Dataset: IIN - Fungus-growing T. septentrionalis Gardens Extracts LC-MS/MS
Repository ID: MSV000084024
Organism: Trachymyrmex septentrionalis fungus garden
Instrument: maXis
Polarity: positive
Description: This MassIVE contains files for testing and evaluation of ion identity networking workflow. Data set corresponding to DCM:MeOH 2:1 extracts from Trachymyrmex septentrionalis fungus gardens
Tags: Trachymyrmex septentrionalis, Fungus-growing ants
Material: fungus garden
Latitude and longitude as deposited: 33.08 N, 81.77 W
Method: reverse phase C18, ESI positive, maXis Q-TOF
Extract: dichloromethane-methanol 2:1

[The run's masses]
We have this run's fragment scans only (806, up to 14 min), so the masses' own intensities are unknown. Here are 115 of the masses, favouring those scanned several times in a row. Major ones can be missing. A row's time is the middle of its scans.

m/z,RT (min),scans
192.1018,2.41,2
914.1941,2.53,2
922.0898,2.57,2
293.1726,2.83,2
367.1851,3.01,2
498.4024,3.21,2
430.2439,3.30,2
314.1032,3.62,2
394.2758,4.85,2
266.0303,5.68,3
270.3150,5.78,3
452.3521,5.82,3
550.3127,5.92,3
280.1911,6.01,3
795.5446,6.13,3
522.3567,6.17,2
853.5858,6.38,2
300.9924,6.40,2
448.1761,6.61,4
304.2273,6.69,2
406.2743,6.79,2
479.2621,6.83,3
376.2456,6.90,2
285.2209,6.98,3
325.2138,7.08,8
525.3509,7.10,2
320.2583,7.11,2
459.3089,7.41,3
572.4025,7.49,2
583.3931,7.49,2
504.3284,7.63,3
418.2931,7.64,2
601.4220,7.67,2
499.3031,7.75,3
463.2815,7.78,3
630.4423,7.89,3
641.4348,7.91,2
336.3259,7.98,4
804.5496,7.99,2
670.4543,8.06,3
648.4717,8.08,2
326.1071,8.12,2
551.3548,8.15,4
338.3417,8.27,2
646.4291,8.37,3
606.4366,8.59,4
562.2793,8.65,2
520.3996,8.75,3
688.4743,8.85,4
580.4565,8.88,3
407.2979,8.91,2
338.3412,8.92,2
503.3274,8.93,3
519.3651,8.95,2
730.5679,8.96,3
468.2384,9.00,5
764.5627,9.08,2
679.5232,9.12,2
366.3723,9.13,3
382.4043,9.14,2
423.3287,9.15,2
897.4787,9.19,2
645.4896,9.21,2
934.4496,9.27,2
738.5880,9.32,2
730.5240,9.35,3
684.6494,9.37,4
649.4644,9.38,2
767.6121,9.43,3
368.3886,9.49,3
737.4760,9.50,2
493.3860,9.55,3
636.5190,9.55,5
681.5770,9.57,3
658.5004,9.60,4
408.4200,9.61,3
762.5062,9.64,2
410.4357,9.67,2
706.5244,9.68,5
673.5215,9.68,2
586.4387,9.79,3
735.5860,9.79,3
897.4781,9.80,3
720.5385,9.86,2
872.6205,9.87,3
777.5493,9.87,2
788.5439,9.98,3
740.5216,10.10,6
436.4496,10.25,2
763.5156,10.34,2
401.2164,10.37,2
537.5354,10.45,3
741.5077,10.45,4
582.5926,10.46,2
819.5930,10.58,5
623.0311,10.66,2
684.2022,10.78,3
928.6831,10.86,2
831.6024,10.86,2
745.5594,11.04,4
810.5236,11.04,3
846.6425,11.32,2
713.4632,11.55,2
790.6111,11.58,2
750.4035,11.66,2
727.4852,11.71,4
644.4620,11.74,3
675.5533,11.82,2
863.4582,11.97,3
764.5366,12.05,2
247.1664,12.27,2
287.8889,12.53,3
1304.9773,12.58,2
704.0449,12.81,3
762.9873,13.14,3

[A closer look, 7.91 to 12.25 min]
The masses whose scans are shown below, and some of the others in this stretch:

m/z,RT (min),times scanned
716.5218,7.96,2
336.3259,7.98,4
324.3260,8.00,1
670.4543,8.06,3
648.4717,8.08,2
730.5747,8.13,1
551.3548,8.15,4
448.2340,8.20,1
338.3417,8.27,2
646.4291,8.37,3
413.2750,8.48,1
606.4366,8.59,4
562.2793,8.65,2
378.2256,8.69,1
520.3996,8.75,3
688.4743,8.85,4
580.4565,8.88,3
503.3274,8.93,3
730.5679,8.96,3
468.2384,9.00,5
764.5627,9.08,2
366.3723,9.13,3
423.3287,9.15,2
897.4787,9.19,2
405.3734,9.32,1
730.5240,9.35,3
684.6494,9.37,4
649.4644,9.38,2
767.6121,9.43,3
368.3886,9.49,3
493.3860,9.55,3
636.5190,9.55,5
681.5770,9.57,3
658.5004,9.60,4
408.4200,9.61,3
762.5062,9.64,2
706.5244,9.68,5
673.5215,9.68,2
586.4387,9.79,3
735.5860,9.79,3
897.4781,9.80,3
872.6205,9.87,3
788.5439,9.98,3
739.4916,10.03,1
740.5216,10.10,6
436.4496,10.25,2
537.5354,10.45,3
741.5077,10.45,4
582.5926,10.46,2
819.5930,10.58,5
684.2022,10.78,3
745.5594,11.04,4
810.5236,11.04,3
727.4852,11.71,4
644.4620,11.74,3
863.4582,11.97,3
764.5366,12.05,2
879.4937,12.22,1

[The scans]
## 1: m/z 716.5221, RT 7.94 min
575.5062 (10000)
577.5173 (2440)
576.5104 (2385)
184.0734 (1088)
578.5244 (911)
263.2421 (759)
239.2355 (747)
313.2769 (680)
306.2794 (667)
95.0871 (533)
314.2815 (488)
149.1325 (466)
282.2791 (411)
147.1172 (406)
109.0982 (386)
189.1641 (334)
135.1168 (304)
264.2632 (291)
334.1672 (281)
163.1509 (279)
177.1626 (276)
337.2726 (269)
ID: The ion is C39H75NO8P+. Class: Glycerophospholipids.
Assigned peaks:
  147.1172: C11H15+
  149.1325: C11H17+
  184.0734: C5H15NO4P+
  239.2355: C16H31O+
  282.2791: C18H36NO+
  306.2794: C20H36NO+
  575.5062: C37H67O4+
  577.5173: C37H69O4+

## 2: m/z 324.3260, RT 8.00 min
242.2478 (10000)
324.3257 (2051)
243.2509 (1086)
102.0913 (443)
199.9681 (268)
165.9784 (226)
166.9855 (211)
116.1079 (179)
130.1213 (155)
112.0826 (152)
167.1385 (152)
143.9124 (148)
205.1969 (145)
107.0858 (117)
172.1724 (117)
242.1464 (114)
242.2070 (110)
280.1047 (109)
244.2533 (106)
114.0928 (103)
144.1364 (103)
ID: The ion is C21H42NO+. A better scan would help confirm this.
Possible structures for C21H41NO [M+H]+ (probability):
  0.07 N-cyclohexyl-2-propan-2-yldodecanamide, CCCCCCCCCCC(C(=O)NC1CCCCC1)C(C)C
  0.93 not listed
Assigned peaks:
  102.0913: C5H12NO+
  242.2478: C15H32NO+ (C6H10 lost)
  324.3257: precursor

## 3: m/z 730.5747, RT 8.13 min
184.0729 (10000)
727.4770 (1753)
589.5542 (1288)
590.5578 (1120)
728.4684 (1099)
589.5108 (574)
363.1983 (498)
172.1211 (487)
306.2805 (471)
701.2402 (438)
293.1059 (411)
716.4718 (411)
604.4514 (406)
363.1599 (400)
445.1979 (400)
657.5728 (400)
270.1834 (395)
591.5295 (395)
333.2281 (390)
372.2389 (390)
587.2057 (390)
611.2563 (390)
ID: Best ion formula, uncertain: C41H81NO7P+. Class: Glycerophospholipids.
Assigned peaks:
  184.0729: C5H15NO4P+
  306.2805: C20H36NO+
  589.5542: C39H73O3+

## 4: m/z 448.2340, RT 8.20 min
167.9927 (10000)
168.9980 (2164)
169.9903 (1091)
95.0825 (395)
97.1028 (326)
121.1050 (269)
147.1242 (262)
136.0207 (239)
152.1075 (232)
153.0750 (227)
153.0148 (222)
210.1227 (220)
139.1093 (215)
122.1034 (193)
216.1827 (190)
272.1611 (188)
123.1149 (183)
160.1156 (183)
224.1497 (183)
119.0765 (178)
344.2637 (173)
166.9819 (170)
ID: Ion C25H38NO2S2+, likely [M+H]+ of C25H37NO2S2; structure open.
Possible structures for C25H37NO2S2 [M+H]+ (probability):
  0.19 CCCCCCC(O)CC=CCCCCCCCC(=O)Sc1nc2ccccc2s1 (in silico)
  0.81 not listed
Assigned peaks:
  167.9927: C7H6NS2+

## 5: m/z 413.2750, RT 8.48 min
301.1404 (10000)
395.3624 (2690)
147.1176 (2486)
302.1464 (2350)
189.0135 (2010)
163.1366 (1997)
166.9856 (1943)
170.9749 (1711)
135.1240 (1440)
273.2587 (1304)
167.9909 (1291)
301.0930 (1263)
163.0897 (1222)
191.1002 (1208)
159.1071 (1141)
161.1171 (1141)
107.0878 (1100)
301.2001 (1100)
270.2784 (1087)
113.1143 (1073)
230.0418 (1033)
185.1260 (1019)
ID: Low-mass fragments fit 147.1176 C11H15+.

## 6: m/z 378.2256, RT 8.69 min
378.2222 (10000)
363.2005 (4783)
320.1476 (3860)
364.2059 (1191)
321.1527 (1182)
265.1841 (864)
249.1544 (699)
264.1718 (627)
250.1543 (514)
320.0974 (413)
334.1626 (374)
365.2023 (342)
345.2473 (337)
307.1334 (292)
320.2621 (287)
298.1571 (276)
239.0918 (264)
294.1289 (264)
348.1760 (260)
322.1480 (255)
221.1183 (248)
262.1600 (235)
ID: Ion C25H32NS+, likely [M+H]+ of C25H31NS; structure open.
Assigned peaks:
  294.1289: C19H20NS+ (C6H12 lost)
  320.1476: C21H22NS+ (C4H10 lost)
  334.1626: C22H24NS+ (C3H8 lost)
  348.1760: C23H26NS+ (C2H6 lost)
  378.2222: precursor

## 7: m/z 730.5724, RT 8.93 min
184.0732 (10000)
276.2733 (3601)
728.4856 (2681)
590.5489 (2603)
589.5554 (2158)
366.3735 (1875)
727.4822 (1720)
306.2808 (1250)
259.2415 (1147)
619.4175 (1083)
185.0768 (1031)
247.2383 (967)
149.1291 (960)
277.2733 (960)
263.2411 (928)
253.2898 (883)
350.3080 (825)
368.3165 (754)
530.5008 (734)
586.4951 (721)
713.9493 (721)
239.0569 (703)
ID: Best ion formula, uncertain: C41H81NO7P+.
Assigned peaks:
  184.0732: C5H15NO4P+
  253.2898: C18H37+
  259.2415: C19H31+
  306.2808: C20H36NO+
  350.3080: C22H40NO2+
  366.3735: C24H48NO+
  368.3165: C22H42NO3+
  586.4951: C34H69NO4P+
  589.5554: C39H73O3+
  590.5489: C38H72NO3+

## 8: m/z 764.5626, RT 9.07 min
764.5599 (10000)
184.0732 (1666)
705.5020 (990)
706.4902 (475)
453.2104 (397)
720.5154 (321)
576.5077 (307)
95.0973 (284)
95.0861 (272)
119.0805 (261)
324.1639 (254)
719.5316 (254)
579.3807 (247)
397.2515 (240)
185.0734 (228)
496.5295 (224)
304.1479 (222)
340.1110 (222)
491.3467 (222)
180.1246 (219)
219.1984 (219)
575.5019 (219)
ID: Low-mass fragments fit 119.0805 C4H11N2O2+, 95.0861 C7H11+.

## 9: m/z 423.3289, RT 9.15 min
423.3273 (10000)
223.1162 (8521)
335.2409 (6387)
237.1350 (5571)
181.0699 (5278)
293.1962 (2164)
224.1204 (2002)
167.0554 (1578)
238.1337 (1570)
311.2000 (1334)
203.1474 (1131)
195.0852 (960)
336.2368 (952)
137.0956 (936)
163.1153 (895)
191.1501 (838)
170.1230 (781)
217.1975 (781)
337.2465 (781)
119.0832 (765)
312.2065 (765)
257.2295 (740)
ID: Tentative formulas, best first: C22H47O7+, score 0.14.

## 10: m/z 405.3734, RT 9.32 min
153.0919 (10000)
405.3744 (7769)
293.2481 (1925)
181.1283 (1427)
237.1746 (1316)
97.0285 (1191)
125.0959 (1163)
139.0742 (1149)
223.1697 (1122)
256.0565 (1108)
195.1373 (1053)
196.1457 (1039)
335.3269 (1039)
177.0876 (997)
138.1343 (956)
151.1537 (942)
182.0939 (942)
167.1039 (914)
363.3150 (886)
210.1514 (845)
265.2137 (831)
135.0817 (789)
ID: Tentative formulas, best first: C27H49O2+, score 0.44.

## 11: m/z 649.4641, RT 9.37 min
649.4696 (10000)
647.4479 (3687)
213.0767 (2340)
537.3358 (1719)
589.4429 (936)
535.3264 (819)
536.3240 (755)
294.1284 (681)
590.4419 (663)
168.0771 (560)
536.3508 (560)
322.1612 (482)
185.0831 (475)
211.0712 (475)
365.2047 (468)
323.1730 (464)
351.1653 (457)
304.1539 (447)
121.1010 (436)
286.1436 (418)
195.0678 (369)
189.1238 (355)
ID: Mass differences fit C2H4O2 to 589.4429. Low-mass fragments fit 121.1010 C9H13+.

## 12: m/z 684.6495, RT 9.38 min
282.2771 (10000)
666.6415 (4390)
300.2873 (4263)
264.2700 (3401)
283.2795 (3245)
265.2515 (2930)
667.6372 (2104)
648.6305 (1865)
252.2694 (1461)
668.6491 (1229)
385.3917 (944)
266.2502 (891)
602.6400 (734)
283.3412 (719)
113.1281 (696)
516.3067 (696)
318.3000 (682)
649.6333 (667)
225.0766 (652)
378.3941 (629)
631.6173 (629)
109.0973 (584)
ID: The ion is C42H86NO5+.
Assigned peaks:
  252.2694: C17H34N+
  264.2700: C18H34N+
  265.2515: C18H33O+
  282.2771: C18H36NO+
  300.2873: C18H38NO2+
  318.3000: C18H40NO3+
  648.6305: C42H82NO3+ (2 H2O lost)
  666.6415: C42H84NO4+ (H2O lost)

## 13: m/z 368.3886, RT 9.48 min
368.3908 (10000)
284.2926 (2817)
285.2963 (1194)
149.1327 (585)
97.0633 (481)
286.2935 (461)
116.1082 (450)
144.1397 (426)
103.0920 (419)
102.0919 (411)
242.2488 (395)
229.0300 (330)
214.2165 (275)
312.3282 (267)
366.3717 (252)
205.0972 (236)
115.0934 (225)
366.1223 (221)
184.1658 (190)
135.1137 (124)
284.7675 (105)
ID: Ion C24H50NO+, likely [M+H]+ of C24H49NO; structure open.
Possible structures for C24H49NO [M+H]+ (probability):
  0.45 N-hexyloctadecanamide, CCCCCCCCCCCCCCCCCC(=O)NCCCCCC
  0.05 N-(3,3-dimethylbutyl)octadecanamide, CCCCCCCCCCCCCCCCCC(=O)NCCC(C)(C)C
  0.50 not listed
Assigned peaks:
  102.0919: C5H12NO+
  116.1082: C6H14NO+
  149.1327: C11H17+
  214.2165: C13H28NO+
  242.2488: C15H32NO+
  284.2926: C18H38NO+ (C6H12 lost)
  312.3282: C20H42NO+ (C4H8 lost)
  368.3908: precursor

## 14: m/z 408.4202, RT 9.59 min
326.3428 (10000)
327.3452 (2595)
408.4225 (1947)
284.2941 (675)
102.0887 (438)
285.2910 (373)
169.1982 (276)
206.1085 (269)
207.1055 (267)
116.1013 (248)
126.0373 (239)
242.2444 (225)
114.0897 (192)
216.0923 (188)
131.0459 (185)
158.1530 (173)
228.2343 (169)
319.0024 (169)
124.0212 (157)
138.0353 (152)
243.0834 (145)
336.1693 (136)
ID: Ion C27H54NO+, likely [M+H]+ of C27H53NO; structure open. Class: Fatty Acyls.
Assigned peaks:
  284.2941: C18H38NO+
  326.3428: C21H44NO+ (C6H10 lost)
  408.4225: precursor

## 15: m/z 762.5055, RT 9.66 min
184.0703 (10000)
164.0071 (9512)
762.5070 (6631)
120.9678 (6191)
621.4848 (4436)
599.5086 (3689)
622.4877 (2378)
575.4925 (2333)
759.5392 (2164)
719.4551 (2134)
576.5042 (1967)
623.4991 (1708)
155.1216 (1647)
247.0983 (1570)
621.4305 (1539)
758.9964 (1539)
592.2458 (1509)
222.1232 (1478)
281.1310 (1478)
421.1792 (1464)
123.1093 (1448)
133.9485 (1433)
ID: Best ion formula, uncertain: C41H74NNaO8P+. Class: Glycerophospholipids.
Assigned peaks:
  120.9678: C2H2O4P+
  164.0071: C2H8NNaO4P+
  621.4848: C39H66NaO4+
  762.5070: precursor

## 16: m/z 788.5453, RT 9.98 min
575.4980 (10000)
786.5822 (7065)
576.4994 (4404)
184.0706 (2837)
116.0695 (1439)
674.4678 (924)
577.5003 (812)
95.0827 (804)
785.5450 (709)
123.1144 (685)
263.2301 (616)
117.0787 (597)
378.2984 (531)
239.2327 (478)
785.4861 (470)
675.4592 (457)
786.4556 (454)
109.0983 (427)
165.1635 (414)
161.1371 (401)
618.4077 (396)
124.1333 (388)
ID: Ion C42H79NO10P+, likely [M+H]+ of C42H78NO10P; structure open.
Possible structures for C42H78NO10P [M+H]+ (probability):
  0.21 CCCCCC=CCC=CCCCCCCCC(=O)OC(COC(=O)CCCCCCCCCCCCCCC)COP(=O)(O)OCCNC(C)C(=O)O
  0.79 not listed
Assigned peaks:
  116.0695: C5H10NO2+
  165.1635: C12H21+
  378.2984: C23H40NO3+
  675.4592: C36H68O9P+

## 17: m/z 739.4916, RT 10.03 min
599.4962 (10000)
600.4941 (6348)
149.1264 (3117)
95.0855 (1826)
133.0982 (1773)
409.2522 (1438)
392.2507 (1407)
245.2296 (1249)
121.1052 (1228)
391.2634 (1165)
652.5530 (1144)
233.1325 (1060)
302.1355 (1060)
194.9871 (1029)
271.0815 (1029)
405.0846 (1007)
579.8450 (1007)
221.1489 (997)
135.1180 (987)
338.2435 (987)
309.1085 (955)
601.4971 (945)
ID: Low-mass fragments fit 135.1180 C10H15+, 95.0855 C7H11+.

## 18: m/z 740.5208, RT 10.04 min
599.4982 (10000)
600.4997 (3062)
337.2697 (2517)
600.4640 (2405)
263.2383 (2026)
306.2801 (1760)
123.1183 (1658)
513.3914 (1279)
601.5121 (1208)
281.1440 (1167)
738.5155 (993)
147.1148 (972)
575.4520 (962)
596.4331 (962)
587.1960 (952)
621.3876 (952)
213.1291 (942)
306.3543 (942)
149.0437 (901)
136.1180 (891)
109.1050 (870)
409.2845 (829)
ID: [M+H]+ of PE 36:4, C41H74NO8P (rule-based lipid annotation). Sum composition; the individual chains are not resolved.
Assigned peaks:
  149.0437: C5H9O5+
  263.2383: C18H31O+
  306.2801: C20H36NO+
  409.2845: C24H42O3P+

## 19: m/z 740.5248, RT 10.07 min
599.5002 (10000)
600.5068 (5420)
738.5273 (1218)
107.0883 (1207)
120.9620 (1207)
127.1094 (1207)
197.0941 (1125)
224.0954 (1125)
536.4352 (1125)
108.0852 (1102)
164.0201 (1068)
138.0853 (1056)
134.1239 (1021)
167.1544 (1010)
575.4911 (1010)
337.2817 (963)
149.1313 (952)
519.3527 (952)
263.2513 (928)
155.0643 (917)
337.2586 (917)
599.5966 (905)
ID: phosphatidylethanolamine; PE 36:4; C41H74NO8P; [M+H]+.
Assigned peaks:
  149.1313: C11H17+
  197.0941: C7H18O4P+
  599.5002: C39H67O4+
  600.5068: C35H71NO4P+

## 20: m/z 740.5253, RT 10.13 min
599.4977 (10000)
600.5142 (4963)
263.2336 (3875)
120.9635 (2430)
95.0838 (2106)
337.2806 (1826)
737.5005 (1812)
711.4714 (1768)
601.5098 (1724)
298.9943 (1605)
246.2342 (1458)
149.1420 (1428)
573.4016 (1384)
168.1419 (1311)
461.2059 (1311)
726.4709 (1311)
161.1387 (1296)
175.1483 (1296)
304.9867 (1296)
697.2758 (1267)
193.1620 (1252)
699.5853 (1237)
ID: Lipid: PE 36:4 (C41H74NO8P, [M+H]+).
Assigned peaks:
  175.1483: C13H19+

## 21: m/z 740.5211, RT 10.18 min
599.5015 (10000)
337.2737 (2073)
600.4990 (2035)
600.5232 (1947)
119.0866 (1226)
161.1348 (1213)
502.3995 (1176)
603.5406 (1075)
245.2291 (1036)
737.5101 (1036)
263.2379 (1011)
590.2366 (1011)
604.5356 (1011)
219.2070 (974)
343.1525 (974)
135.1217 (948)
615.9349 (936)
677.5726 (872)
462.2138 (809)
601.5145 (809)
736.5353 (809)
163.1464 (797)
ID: Lipid: PE 36:4 (C41H74NO8P, [M+H]+).
Assigned peaks:
  119.0866: C9H11+
  263.2379: C18H31O+
  337.2737: C21H37O3+
  502.3995: C28H57NO4P+
  599.5015: C39H67O4+
  600.4990: C38H66NO4+

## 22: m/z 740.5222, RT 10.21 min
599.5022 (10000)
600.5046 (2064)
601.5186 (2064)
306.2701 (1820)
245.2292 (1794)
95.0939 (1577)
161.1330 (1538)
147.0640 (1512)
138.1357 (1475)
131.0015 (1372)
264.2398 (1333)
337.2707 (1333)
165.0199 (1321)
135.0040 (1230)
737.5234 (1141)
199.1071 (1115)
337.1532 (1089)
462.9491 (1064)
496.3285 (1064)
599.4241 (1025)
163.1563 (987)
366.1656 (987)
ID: Level 3: PE 36:4 | C41H74NO8P | [M+H]+. Only the total of carbons and double bonds is known.
Assigned peaks:
  147.0640: C6H11O4+
  161.1330: C12H17+
  337.1532: C18H26O4P+
  337.2707: C21H37O3+
  366.1656: C15H29NO7P+
  599.5022: C39H67O4+
  601.5186: C39H69O4+

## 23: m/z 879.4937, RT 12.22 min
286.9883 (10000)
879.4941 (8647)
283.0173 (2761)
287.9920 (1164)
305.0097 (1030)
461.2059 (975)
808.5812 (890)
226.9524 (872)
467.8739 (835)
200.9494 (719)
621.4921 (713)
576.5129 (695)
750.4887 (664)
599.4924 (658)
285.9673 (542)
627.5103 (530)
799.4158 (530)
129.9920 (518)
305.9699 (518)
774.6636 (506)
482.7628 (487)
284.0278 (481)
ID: Best ion formula, uncertain: C45H77NaO13P+. A better scan would help confirm this.

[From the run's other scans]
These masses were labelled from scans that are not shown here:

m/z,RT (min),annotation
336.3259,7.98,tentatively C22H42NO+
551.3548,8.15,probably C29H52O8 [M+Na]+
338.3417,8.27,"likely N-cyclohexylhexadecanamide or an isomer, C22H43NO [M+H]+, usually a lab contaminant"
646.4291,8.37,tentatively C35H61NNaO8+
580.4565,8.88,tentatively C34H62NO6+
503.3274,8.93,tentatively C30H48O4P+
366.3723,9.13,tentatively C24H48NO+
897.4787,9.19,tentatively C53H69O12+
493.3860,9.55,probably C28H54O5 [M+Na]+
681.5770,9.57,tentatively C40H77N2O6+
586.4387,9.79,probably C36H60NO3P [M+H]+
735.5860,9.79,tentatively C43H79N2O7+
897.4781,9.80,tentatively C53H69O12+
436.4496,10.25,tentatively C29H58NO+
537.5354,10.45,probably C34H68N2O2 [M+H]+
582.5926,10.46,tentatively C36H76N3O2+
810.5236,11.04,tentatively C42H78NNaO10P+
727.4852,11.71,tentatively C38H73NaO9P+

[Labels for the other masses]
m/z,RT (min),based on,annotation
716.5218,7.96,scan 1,C39H75NO8P+
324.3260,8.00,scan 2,probably C21H42NO+
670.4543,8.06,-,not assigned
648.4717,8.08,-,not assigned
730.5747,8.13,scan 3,tentatively C41H81NO7P+
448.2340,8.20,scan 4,probably C25H37NO2S2 [M+H]+
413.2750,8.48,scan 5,not assigned
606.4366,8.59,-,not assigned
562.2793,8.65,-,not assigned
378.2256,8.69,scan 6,probably C25H31NS [M+H]+
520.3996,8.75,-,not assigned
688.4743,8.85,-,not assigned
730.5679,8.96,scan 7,tentatively C41H81NO7P+
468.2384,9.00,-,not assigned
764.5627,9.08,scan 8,not assigned
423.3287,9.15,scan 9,not assigned
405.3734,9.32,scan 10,not assigned
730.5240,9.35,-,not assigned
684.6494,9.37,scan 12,C42H86NO5+
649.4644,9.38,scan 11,not assigned
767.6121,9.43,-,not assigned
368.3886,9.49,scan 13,probably C24H49NO [M+H]+
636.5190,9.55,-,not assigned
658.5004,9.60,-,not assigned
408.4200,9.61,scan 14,probably C27H53NO [M+H]+
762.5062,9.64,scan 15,tentatively C41H74NNaO8P+
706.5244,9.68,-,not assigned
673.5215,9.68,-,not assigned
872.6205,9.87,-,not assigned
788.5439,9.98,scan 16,probably C42H78NO10P [M+H]+
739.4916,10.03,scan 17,not assigned
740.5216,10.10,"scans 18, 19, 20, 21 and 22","PE 36:4, C41H74NO8P [M+H]+"
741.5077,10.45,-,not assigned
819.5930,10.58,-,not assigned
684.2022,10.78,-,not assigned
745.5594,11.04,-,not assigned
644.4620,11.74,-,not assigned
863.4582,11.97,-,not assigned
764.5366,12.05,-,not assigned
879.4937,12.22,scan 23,tentatively C45H77NaO13P+